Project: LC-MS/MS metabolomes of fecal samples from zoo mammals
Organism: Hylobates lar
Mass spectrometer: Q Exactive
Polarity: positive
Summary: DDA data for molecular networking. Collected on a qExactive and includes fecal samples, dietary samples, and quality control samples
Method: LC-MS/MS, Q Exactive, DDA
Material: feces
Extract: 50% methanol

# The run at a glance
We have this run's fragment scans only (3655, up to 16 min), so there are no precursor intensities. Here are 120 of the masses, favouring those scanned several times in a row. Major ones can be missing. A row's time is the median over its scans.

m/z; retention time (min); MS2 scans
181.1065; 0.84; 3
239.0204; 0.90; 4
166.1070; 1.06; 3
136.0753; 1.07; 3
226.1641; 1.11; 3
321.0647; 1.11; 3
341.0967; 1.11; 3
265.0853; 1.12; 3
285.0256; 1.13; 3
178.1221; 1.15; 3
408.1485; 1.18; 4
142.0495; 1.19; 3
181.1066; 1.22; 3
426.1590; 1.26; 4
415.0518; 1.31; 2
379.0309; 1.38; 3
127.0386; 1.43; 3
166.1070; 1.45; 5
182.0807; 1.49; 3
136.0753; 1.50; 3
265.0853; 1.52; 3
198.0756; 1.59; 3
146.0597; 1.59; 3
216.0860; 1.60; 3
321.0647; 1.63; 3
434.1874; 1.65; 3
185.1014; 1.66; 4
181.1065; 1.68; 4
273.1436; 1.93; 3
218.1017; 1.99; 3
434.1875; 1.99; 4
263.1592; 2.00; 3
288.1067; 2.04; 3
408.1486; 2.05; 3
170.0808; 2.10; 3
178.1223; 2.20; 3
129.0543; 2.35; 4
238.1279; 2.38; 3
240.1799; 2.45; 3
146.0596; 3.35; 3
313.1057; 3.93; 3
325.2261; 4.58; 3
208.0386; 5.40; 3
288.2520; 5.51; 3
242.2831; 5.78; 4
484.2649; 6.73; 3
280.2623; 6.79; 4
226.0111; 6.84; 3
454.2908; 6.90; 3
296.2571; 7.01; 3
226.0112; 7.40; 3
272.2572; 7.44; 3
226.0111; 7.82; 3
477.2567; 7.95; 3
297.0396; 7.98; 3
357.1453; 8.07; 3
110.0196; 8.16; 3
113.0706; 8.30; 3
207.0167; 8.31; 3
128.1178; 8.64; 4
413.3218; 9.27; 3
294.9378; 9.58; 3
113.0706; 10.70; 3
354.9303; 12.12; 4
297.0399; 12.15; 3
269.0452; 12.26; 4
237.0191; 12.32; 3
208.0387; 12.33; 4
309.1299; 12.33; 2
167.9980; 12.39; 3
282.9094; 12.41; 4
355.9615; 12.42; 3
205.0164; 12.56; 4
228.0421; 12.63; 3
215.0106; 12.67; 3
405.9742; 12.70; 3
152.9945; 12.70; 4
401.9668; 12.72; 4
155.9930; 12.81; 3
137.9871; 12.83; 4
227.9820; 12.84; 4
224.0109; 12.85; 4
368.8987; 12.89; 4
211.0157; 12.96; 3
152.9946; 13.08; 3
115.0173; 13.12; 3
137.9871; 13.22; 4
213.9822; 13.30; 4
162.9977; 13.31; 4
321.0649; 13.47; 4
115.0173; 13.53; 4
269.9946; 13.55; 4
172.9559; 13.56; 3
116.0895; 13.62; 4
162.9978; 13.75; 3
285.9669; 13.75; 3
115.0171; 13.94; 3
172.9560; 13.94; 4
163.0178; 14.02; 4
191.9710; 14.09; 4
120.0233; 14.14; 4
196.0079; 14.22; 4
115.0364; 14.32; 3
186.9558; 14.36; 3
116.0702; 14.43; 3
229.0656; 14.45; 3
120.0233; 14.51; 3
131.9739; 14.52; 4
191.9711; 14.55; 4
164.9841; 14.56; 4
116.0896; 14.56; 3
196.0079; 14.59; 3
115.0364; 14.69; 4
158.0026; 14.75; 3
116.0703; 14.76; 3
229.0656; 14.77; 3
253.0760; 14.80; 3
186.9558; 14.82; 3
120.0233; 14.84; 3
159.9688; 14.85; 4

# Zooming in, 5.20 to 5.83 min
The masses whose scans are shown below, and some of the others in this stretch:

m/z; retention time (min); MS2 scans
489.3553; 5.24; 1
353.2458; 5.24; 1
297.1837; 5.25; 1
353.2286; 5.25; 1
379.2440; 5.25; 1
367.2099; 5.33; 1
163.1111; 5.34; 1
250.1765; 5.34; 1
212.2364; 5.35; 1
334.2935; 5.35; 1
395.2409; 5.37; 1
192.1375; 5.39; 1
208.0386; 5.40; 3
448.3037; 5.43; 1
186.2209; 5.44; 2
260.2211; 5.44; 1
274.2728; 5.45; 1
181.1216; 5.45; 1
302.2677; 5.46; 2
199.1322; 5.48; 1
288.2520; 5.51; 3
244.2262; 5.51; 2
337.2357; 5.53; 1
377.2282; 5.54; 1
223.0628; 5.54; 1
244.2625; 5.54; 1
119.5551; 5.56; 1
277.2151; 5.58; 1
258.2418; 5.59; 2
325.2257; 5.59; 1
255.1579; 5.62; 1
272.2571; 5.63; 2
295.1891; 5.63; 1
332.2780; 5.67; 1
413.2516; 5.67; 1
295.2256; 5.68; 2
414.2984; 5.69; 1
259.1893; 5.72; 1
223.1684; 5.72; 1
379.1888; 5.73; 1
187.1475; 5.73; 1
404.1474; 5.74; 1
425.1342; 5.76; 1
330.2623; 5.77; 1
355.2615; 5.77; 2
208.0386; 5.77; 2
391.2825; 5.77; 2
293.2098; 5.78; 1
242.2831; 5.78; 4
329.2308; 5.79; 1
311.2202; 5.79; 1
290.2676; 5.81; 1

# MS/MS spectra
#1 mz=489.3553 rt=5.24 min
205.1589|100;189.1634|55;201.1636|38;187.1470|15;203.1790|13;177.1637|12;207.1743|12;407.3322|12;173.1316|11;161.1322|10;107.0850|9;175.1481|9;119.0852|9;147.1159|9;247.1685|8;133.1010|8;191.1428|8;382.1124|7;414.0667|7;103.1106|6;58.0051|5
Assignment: Likely euscaphic acid, CC1CCC2(C(=O)O)CCC3(C)C(=CCC4C5(C)CC(O)C(O)C(C)(C)C5CCC43C)C2C1(C)O or a close isomer (C30H48O5, [M+H]+). Confidence 0.85.
Structure candidates for C30H48O5 [M+H]+, most likely first:
euscaphic acid, CC1CCC2(C(=O)O)CCC3(C)C(=CCC4C5(C)CC(O)C(O)C(C)(C)C5CCC43C)C2C1(C)O (0.23)
arjunic acid, CC1(C)CCC2(C(=O)O)CCC3(C)C(=CCC4C5(C)CC(O)C(O)C(C)(C)C5CCC43C)C2C1O (0.07)
CC(C(=O)O)C1(O)CCC2C3=CCC4C5(C)CC(O)C(O)C(C)(C)C5CCC4(C)C3(C)CCC21C (0.04)
CC1(C)CCC2(C(=O)O)CCC3(C)C(=CCC4C5(C)CC(O)C(O)C(C)(C)C5CCC43C)C2(O)C1 (0.04)
other (0.62)
Peak assignments:
107.0850 C8H11+
119.0852 C9H11+
133.1010 C10H13+
147.1159 C11H15+
161.1322 C12H17+
173.1316 C13H17+
175.1481 C13H19+
177.1637 C13H21+
187.1470 C14H19+
189.1634 C14H21+
191.1428 C13H19O+
201.1636 C15H21+
203.1790 C15H23+
205.1589 C14H21O+
207.1743 C14H23O+
247.1685 C16H23O2+

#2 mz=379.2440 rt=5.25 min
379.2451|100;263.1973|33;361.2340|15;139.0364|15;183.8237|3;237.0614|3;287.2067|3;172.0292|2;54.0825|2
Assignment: The ion is C20H36NaO5+. Confidence 0.94.
Peak assignments:
139.0364 C5H8NaO3+
263.1973 C15H28NaO2+
361.2340 C20H34NaO4+ (H2O lost)
379.2451 precursor

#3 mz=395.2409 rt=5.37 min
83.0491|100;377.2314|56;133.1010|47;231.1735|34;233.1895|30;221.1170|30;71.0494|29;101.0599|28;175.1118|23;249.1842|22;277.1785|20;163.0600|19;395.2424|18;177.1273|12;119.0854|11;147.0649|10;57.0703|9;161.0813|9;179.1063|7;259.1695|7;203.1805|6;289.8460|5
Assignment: The ion is C22H35O6+. Confidence 0.97.
Peak assignments:
57.0703 C4H9+
71.0494 C4H7O+
83.0491 C5H7O+
101.0599 C5H9O2+
119.0854 C9H11+
133.1010 C10H13+
147.0649 C6H11O4+
161.0813 C7H13O4+
163.0600 C6H11O5+
175.1118 C12H15O+
177.1273 C12H17O+
179.1063 C11H15O2+
221.1170 C13H17O3+
231.1735 C16H23O+
233.1895 C16H25O+
249.1842 C16H25O2+
259.1695 C17H23O2+
377.2314 C22H33O5+ (H2O lost)
395.2424 precursor

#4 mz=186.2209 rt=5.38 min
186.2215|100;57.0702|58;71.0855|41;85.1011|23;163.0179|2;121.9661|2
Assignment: The ion is C12H28N+. Confidence 1.00.
Peak assignments:
57.0702 C4H9+
71.0855 C5H11+
85.1011 C6H13+
186.2215 precursor

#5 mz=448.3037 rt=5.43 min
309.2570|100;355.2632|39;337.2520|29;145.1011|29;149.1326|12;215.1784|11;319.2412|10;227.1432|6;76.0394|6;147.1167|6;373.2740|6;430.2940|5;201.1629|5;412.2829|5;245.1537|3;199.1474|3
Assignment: The ion is C26H42NO5+. Confidence 1.00. Class: Steroids and steroid derivatives.
Peak assignments:
76.0394 C2H6NO2+
145.1011 C11H13+
147.1167 C11H15+
149.1326 C11H17+
201.1629 C15H21+
215.1784 C16H23+
227.1432 C16H19O+
309.2570 C23H33+
319.2412 C24H31+
337.2520 C24H33O+
355.2632 C24H35O2+ (C2H7NO3 lost)
373.2740 C24H37O3+ (C2H5NO2 lost)
412.2829 C26H38NO3+ (2 H2O lost)
430.2940 C26H40NO4+ (H2O lost)

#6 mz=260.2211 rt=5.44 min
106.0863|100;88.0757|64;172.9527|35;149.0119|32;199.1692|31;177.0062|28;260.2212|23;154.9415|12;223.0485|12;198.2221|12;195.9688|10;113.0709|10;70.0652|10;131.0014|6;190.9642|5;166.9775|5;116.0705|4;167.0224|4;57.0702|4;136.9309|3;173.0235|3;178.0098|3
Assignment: Ion C14H30NO3+, likely [M+H]+ of C14H29NO3; structure open. Confidence 0.96.
Structure candidates for C14H29NO3 [M+H]+, most likely first:
N,N-bis(2-hydroxyethyl)decanamide, CCCCCCCCCC(=O)N(CCO)CCO (0.30)
other (0.70)
Peak assignments:
70.0652 C4H8N+
88.0757 C4H10NO+
106.0863 C4H12NO2+
116.0705 C5H10NO2+
198.2221 C13H28N+ (CH2O3 lost)
199.1692 C12H23O2+ (C2H7NO lost)
260.2212 precursor

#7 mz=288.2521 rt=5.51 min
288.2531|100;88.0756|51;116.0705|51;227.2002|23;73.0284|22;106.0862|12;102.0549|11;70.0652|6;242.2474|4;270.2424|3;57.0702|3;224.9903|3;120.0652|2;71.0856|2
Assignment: Ion C16H34NO3+, likely [M+H]+ of C16H33NO3; structure open. Confidence 0.86.
Peak assignments:
57.0702 C4H9+
70.0652 C4H8N+
73.0284 C3H5O2+
88.0756 C4H10NO+
102.0549 C4H8NO2+
106.0862 C4H12NO2+
116.0705 C5H10NO2+
120.0652 C4H10NO3+
227.2002 C14H27O2+ (C2H7NO lost)
242.2474 C15H32NO+ (CH2O2 lost)
270.2424 C16H32NO2+ (H2O lost)
288.2531 precursor

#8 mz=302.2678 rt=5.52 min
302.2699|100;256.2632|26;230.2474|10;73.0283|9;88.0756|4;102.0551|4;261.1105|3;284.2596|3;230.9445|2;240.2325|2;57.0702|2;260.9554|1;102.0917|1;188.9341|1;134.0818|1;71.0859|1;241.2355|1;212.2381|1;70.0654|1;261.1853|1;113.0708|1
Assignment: Ion C17H36NO3+, likely [M+H]+ of C17H35NO3; structure open. Confidence 0.72.
Peak assignments:
57.0702 C4H9+
71.0859 C5H11+
73.0283 C3H5O2+
88.0756 C4H10NO+
102.0551 C4H8NO2+
102.0917 C5H12NO+
134.0818 C5H12NO3+
230.2474 C14H32NO+ (C3H4O2 lost)
240.2325 C15H30NO+ (C2H6O2 lost)
256.2632 C16H34NO+ (CH2O2 lost)
302.2699 precursor

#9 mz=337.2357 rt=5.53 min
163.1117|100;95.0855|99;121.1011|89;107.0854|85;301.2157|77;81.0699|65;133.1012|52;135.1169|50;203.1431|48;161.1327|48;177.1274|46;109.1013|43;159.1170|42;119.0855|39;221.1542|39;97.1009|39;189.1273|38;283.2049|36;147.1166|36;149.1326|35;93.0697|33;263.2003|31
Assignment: The ion is C20H33O4+. Confidence 1.00.
Peak assignments:
81.0699 C6H9+
93.0697 C7H9+
95.0855 C7H11+
97.1009 C7H13+
107.0854 C8H11+
109.1013 C8H13+
119.0855 C9H11+
121.1011 C9H13+
133.1012 C10H13+
135.1169 C10H15+
147.1166 C11H15+
149.1326 C11H17+
159.1170 C12H15+
161.1327 C12H17+
163.1117 C11H15O+
177.1274 C12H17O+
189.1273 C13H17O+
203.1431 C14H19O+
221.1542 C14H21O2+
263.2003 C17H27O2+ (C3H6O2 lost)
283.2049 C20H27O+ (3 H2O lost)
301.2157 C20H29O2+ (2 H2O lost)

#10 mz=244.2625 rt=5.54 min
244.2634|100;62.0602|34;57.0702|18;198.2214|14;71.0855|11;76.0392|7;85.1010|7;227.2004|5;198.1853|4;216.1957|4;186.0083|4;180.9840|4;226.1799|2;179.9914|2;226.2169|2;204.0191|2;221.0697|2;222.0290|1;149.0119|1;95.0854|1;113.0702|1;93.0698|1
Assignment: Ion C15H34NO+, likely [M+H]+ of C15H33NO; structure open. Confidence 0.98.
Structure candidates for C15H33NO [M+H]+, most likely first:
2-(tridecan-2-ylamino)ethanol, CCCCCCCCCCCC(C)NCCO (0.49)
2-tridecoxyethanamine, CCCCCCCCCCCCCOCCN (0.04)
1-(tridecan-2-ylamino)ethanol, CCCCCCCCCCCC(C)NC(C)O (0.03)
other (0.44)
Peak assignments:
57.0702 C4H9+
62.0602 C2H8NO+
71.0855 C5H11+
85.1010 C6H13+
198.2214 C13H28N+ (C2H6O lost)
244.2634 precursor

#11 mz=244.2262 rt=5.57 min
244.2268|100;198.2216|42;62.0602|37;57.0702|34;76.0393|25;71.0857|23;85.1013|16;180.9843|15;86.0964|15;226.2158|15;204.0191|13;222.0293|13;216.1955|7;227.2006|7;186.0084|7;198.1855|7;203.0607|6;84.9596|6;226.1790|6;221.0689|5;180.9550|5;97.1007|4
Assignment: Fragments are those of a N-acylethanolamine. Mass fits NAE 12:0, C14H29NO2, as [M+H]+.
Peak assignments:
57.0702 C4H9+
62.0602 C2H8NO+
71.0857 C5H11+
76.0393 C2H6NO2+
85.1013 C6H13+
97.1007 C7H13+
198.1855 C12H24NO+ (C2H6O lost)
198.2216 C13H28N+ (CH2O2 lost)
216.1955 C12H26NO2+ (C2H4 lost)
226.2158 C14H28NO+ (H2O lost)
227.2006 C14H27O2+ (NH3 lost)
244.2268 precursor

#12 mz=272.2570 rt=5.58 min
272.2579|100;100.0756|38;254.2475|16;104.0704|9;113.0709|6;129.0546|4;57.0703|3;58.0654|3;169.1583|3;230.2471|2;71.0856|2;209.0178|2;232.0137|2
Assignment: Ion C16H34NO2+, likely [M+H]+ of C16H33NO2; structure open. Confidence 0.85.
Peak assignments:
57.0703 C4H9+
58.0654 C3H8N+
71.0856 C5H11+
100.0756 C5H10NO+
104.0704 C4H10NO2+
169.1583 C11H21O+
230.2471 C14H32NO+ (C2H2O lost)
254.2475 C16H32NO+ (H2O lost)
272.2579 precursor

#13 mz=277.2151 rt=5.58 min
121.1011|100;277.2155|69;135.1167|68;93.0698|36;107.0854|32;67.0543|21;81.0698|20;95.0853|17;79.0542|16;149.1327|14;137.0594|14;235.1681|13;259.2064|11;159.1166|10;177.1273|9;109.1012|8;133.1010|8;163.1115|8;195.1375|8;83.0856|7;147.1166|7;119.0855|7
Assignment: The ion is C18H29O2+. Confidence 1.00.
Peak assignments:
67.0543 C5H7+
79.0542 C6H7+
81.0698 C6H9+
83.0856 C6H11+
93.0698 C7H9+
95.0853 C7H11+
107.0854 C8H11+
109.1012 C8H13+
119.0855 C9H11+
121.1011 C9H13+
133.1010 C10H13+
135.1167 C10H15+
137.0594 C8H9O2+
147.1166 C11H15+
149.1327 C11H17+
159.1166 C12H15+
163.1115 C11H15O+
177.1273 C12H17O+
195.1375 C12H19O2+ (C6H10 lost)
235.1681 C15H23O2+ (C3H6 lost)
259.2064 C18H27O+ (H2O lost)
277.2155 precursor

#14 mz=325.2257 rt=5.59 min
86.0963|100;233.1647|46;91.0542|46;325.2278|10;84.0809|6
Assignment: Denatonium, CC[N+](CC)(CC(=O)Nc1c(C)cccc1C)Cc1ccccc1; C21H29N2O, [M]+. No standard was run. Confidence 0.90.
Structure candidates for C21H29N2O [M]+, most likely first:
Denatonium, CC[N+](CC)(CC(=O)Nc1c(C)cccc1C)Cc1ccccc1 (0.90)
other (0.10)
Peak assignments:
84.0809 C5H10N+
86.0963 C5H12N+
91.0542 C7H7+ benzyl/tropylium
233.1647 C14H21N2O+ (C7H8 lost)
325.2278 precursor

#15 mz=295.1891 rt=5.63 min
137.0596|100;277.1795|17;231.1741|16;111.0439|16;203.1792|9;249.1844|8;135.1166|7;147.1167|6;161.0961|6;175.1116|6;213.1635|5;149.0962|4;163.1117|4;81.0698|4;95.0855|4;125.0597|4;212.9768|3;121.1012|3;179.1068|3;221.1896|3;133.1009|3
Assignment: The ion is C17H27O4+. Confidence 0.99.
Peak assignments:
111.0439 C6H7O2+
135.1166 C10H15+
137.0596 C8H9O2+
147.1167 C11H15+
149.0962 C10H13O+
161.0961 C11H13O+
163.1117 C11H15O+
175.1116 C12H15O+
203.1792 C15H23+ (C2H4O4 lost)
213.1635 C16H21+
231.1741 C16H23O+ (CH2O2 + H2O lost)
249.1844 C16H25O2+ (CH2O2 lost)
277.1795 C17H25O3+ (H2O lost)

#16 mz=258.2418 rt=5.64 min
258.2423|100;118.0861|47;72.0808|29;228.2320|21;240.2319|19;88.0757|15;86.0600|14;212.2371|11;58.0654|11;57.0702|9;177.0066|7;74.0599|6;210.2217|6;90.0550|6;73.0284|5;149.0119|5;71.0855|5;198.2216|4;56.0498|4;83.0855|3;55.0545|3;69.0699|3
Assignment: The ion is C15H32NO2+. Confidence 0.98.
Peak assignments:
55.0545 C4H7+
56.0498 C3H6N+
57.0702 C4H9+
58.0654 C3H8N+
69.0699 C5H9+
71.0855 C5H11+
72.0808 C4H10N+
73.0284 C3H5O2+
74.0599 C3H8NO+
83.0855 C6H11+
86.0600 C4H8NO+
88.0757 C4H10NO+
90.0550 C3H8NO2+
118.0861 C5H12NO2+
198.2216 C13H28N+ (C2H4O2 lost)
210.2217 C14H28N+ (CH4O2 lost)
212.2371 C14H30N+ (CH2O2 lost)
228.2320 C14H30NO+ (CH2O lost)
240.2319 C15H30NO+ (H2O lost)
258.2423 precursor

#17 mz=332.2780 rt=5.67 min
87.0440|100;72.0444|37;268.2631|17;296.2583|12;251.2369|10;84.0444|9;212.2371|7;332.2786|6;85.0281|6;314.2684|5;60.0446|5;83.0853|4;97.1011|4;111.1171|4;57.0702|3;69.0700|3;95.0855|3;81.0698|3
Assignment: The ion is C18H38NO4+. Confidence 0.91.
Peak assignments:
60.0446 C2H6NO+
72.0444 C3H6NO+
83.0853 C6H11+
84.0444 C4H6NO+
85.0281 C4H5O2+
87.0440 C4H7O2+
97.1011 C7H13+
212.2371 C14H30N+
251.2369 C17H31O+
268.2631 C17H34NO+ (CH2O2 + H2O lost)
296.2583 C18H34NO2+ (2 H2O lost)
314.2684 C18H36NO3+ (H2O lost)
332.2786 precursor

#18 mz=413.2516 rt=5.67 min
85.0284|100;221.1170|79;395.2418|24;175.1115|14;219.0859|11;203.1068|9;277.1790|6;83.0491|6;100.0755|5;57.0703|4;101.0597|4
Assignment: Ion formula probably C22H37O7+. Confidence 0.80.
Peak assignments:
83.0491 C5H7O+
85.0284 C4H5O2+
175.1115 C12H15O+
203.1068 C13H15O2+
219.0859 C9H15O6+
221.1170 C13H17O3+
277.1790 C17H25O3+
395.2418 C22H35O6+ (H2O lost)

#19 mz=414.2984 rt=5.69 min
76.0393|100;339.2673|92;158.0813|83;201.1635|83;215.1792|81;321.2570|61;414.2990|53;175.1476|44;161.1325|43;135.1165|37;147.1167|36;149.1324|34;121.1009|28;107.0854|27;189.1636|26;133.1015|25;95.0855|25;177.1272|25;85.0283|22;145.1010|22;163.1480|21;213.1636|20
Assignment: The ion is C26H40NO3+. Confidence 1.00. Class: Steroids and steroid derivatives.
Peak assignments:
76.0393 C2H6NO2+
85.0283 C4H5O2+
95.0855 C7H11+
107.0854 C8H11+
121.1009 C9H13+
133.1015 C10H13+
135.1165 C10H15+
145.1010 C11H13+
147.1167 C11H15+
149.1324 C11H17+
158.0813 C7H12NO3+
161.1325 C12H17+
163.1480 C12H19+
175.1476 C13H19+
177.1272 C12H17O+
189.1636 C14H21+
201.1635 C15H21+
213.1636 C16H21+
215.1792 C16H23+
321.2570 C24H33+ (C2H7NO3 lost)
339.2673 C24H35O+ (C2H5NO2 lost)
414.2990 precursor

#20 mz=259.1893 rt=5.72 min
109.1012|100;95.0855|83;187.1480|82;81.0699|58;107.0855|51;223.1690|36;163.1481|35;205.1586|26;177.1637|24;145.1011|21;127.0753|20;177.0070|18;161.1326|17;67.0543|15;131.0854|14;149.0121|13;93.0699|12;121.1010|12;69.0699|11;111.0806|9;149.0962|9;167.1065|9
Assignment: Ion C14H27O4+, likely [M+H]+ of C14H26O4; structure open. Confidence 0.99.
Peak assignments:
67.0543 C5H7+
69.0699 C5H9+
81.0699 C6H9+
93.0699 C7H9+
95.0855 C7H11+
107.0855 C8H11+
109.1012 C8H13+
111.0806 C7H11O+
121.1010 C9H13+
127.0753 C7H11O2+
131.0854 C10H11+
145.1011 C11H13+
161.1326 C12H17+
163.1481 C12H19+
177.1637 C13H21+
187.1480 C14H19+
205.1586 C14H21O+ (3 H2O lost)
223.1690 C14H23O2+ (2 H2O lost)

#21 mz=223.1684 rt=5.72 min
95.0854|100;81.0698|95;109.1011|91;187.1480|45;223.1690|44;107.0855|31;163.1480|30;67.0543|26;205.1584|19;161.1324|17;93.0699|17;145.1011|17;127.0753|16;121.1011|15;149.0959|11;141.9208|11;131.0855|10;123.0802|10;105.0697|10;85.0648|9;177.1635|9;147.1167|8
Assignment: Comes out with scan 20, and together they fit one molecule, C14H26O4, as [M+H]+ there and [M+H-2H2O]+ here. So this ion is probably C14H23O2+.
Peak assignments:
67.0543 C5H7+
81.0698 C6H9+
85.0648 C5H9O+
93.0699 C7H9+
95.0854 C7H11+
105.0697 C8H9+
107.0855 C8H11+
109.1011 C8H13+
121.1011 C9H13+
123.0802 C8H11O+
127.0753 C7H11O2+ (C7H12 lost)
145.1011 C11H13+
147.1167 C11H15+ (C3H8O2 lost)
149.0959 C10H13O+ (C4H10O lost)
161.1324 C12H17+ (C2H6O2 lost)
163.1480 C12H19+ (C2H4O2 lost)
177.1635 C13H21+ (CH2O2 lost)
187.1480 C14H19+ (2 H2O lost)
205.1584 C14H21O+ (H2O lost)
223.1690 precursor

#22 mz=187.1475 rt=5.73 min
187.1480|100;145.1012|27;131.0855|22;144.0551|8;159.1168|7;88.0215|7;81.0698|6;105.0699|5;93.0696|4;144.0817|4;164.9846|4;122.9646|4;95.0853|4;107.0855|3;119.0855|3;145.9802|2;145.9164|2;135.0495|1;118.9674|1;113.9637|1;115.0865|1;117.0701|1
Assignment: The ion is C14H19+. Confidence 0.99.
Peak assignments:
81.0698 C6H9+
93.0696 C7H9+ (C7H10 lost)
95.0853 C7H11+ (C7H8 lost)
105.0699 C8H9+ (C6H10 lost)
107.0855 C8H11+ (C6H8 lost)
119.0855 C9H11+ (C5H8 lost)
131.0855 C10H11+ (C4H8 lost)
145.1012 C11H13+ (C3H6 lost)
159.1168 C12H15+ (C2H4 lost)
187.1480 precursor

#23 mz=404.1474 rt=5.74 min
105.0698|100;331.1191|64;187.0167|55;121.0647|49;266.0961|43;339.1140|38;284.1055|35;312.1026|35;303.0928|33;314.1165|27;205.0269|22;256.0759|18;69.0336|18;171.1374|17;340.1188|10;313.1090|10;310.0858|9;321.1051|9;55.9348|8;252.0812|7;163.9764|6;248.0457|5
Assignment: Formula candidates: C16H26N3O7S+, score 0.15. By mass alone: 121.0647 C8H9O+, 105.0698 C8H9+, 69.0336 C4H5O+.

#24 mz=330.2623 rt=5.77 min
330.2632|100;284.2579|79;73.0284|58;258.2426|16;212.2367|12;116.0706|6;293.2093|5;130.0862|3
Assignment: The ion is C18H36NO4+. Confidence 0.96.
Peak assignments:
73.0284 C3H5O2+
116.0706 C5H10NO2+
212.2367 C14H30N+
258.2426 C15H32NO2+ (C3H4O2 lost)
284.2579 C17H34NO2+ (CH2O2 lost)
330.2632 precursor

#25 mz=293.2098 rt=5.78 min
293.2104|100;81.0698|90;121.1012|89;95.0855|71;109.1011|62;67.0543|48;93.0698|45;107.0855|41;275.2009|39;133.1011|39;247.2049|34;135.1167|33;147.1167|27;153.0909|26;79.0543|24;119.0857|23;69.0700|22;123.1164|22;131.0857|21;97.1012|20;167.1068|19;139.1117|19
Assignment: The ion is C18H29O3+. Confidence 1.00. Class: Fatty Acyls.
Peak assignments:
67.0543 C5H7+
69.0700 C5H9+
79.0543 C6H7+
81.0698 C6H9+
93.0698 C7H9+
95.0855 C7H11+
97.1012 C7H13+
107.0855 C8H11+
109.1011 C8H13+
119.0857 C9H11+
121.1012 C9H13+
123.1164 C9H15+
131.0857 C10H11+
133.1011 C10H13+
135.1167 C10H15+
139.1117 C9H15O+
147.1167 C11H15+
153.0909 C9H13O2+
167.1068 C10H15O2+
247.2049 C17H27O+ (CH2O2 lost)
275.2009 C18H27O2+ (H2O lost)
293.2104 precursor

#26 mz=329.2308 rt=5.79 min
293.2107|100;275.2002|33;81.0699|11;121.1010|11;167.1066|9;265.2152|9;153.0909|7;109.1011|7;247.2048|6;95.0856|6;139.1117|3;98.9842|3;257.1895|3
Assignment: The ion is C18H33O5+. Confidence 1.00.
Peak assignments:
81.0699 C6H9+
95.0856 C7H11+
109.1011 C8H13+
121.1010 C9H13+
153.0909 C9H13O2+
167.1066 C10H15O2+
247.2048 C17H27O+
265.2152 C17H29O2+ (CH2O2 + H2O lost)
275.2002 C18H27O2+ (3 H2O lost)
293.2107 C18H29O3+ (2 H2O lost)

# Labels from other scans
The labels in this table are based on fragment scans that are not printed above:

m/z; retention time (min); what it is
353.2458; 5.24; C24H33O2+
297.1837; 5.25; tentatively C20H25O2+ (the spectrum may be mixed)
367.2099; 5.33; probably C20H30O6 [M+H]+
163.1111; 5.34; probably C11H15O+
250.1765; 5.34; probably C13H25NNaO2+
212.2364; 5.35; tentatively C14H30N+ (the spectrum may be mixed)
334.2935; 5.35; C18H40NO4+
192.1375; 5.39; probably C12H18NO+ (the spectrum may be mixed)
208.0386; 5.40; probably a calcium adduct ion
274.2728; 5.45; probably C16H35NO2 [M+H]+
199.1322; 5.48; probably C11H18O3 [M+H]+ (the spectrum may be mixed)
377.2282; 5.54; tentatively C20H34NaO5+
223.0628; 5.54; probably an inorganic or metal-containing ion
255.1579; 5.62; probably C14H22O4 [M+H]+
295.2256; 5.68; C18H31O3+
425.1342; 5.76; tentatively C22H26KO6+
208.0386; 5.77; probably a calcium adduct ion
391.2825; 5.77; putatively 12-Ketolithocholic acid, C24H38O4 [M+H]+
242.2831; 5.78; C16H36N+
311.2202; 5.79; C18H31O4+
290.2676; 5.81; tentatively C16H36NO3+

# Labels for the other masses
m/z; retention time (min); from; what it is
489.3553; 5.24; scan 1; likely euscaphic acid or an isomer, C30H48O5 [M+H]+
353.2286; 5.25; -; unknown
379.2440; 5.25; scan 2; C20H36NaO5+
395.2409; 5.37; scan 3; C22H35O6+
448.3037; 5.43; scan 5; C26H42NO5+
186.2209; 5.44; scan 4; C12H28N+
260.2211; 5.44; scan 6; probably C14H29NO3 [M+H]+
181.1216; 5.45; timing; probably [M+H-H2O]+ of the molecule that gives 199.1322 (C11H18O3)
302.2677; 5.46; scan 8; probably C17H35NO3 [M+H]+
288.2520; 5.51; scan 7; probably C16H33NO3 [M+H]+
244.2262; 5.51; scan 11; NAE 12:0, C14H29NO2 [M+H]+
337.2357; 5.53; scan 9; C20H33O4+
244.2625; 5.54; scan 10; probably C15H33NO [M+H]+
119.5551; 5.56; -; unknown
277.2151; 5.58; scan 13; C18H29O2+
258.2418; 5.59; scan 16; C15H32NO2+
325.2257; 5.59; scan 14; Denatonium, C21H29N2O [M]+, usually a lab contaminant
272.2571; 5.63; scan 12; probably C16H33NO2 [M+H]+
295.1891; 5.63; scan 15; C17H27O4+
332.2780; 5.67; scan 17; C18H38NO4+
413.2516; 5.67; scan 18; tentatively C22H37O7+
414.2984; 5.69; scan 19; C26H40NO3+
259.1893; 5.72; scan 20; probably C14H26O4 [M+H]+
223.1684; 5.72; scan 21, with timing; probably [M+H-2H2O]+ of the molecule that gives 259.1893 (C14H26O4)
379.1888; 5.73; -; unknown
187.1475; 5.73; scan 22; C14H19+
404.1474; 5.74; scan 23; unknown
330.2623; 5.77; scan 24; C18H36NO4+
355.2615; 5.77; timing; probably [M+H-2H2O]+ of the molecule that gives 391.2825 (putatively 12-Ketolithocholic acid)
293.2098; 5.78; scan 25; C18H29O3+
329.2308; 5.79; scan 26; C18H33O5+

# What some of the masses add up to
- At 5.48 min, 2 masses probably come from one molecule, C11H18O3: 199.1322 [M+H]+ and 181.1216 [M+H-H2O]+.
- At 5.72 min, 2 masses probably come from one molecule, C14H26O4: 259.1893 [M+H]+ and 223.1684 [M+H-2H2O]+.
- At 5.77 min, 2 masses probably come from one molecule, putatively 12-Ketolithocholic acid (C24H38O4): 391.2825 [M+H]+ and 355.2615 [M+H-2H2O]+.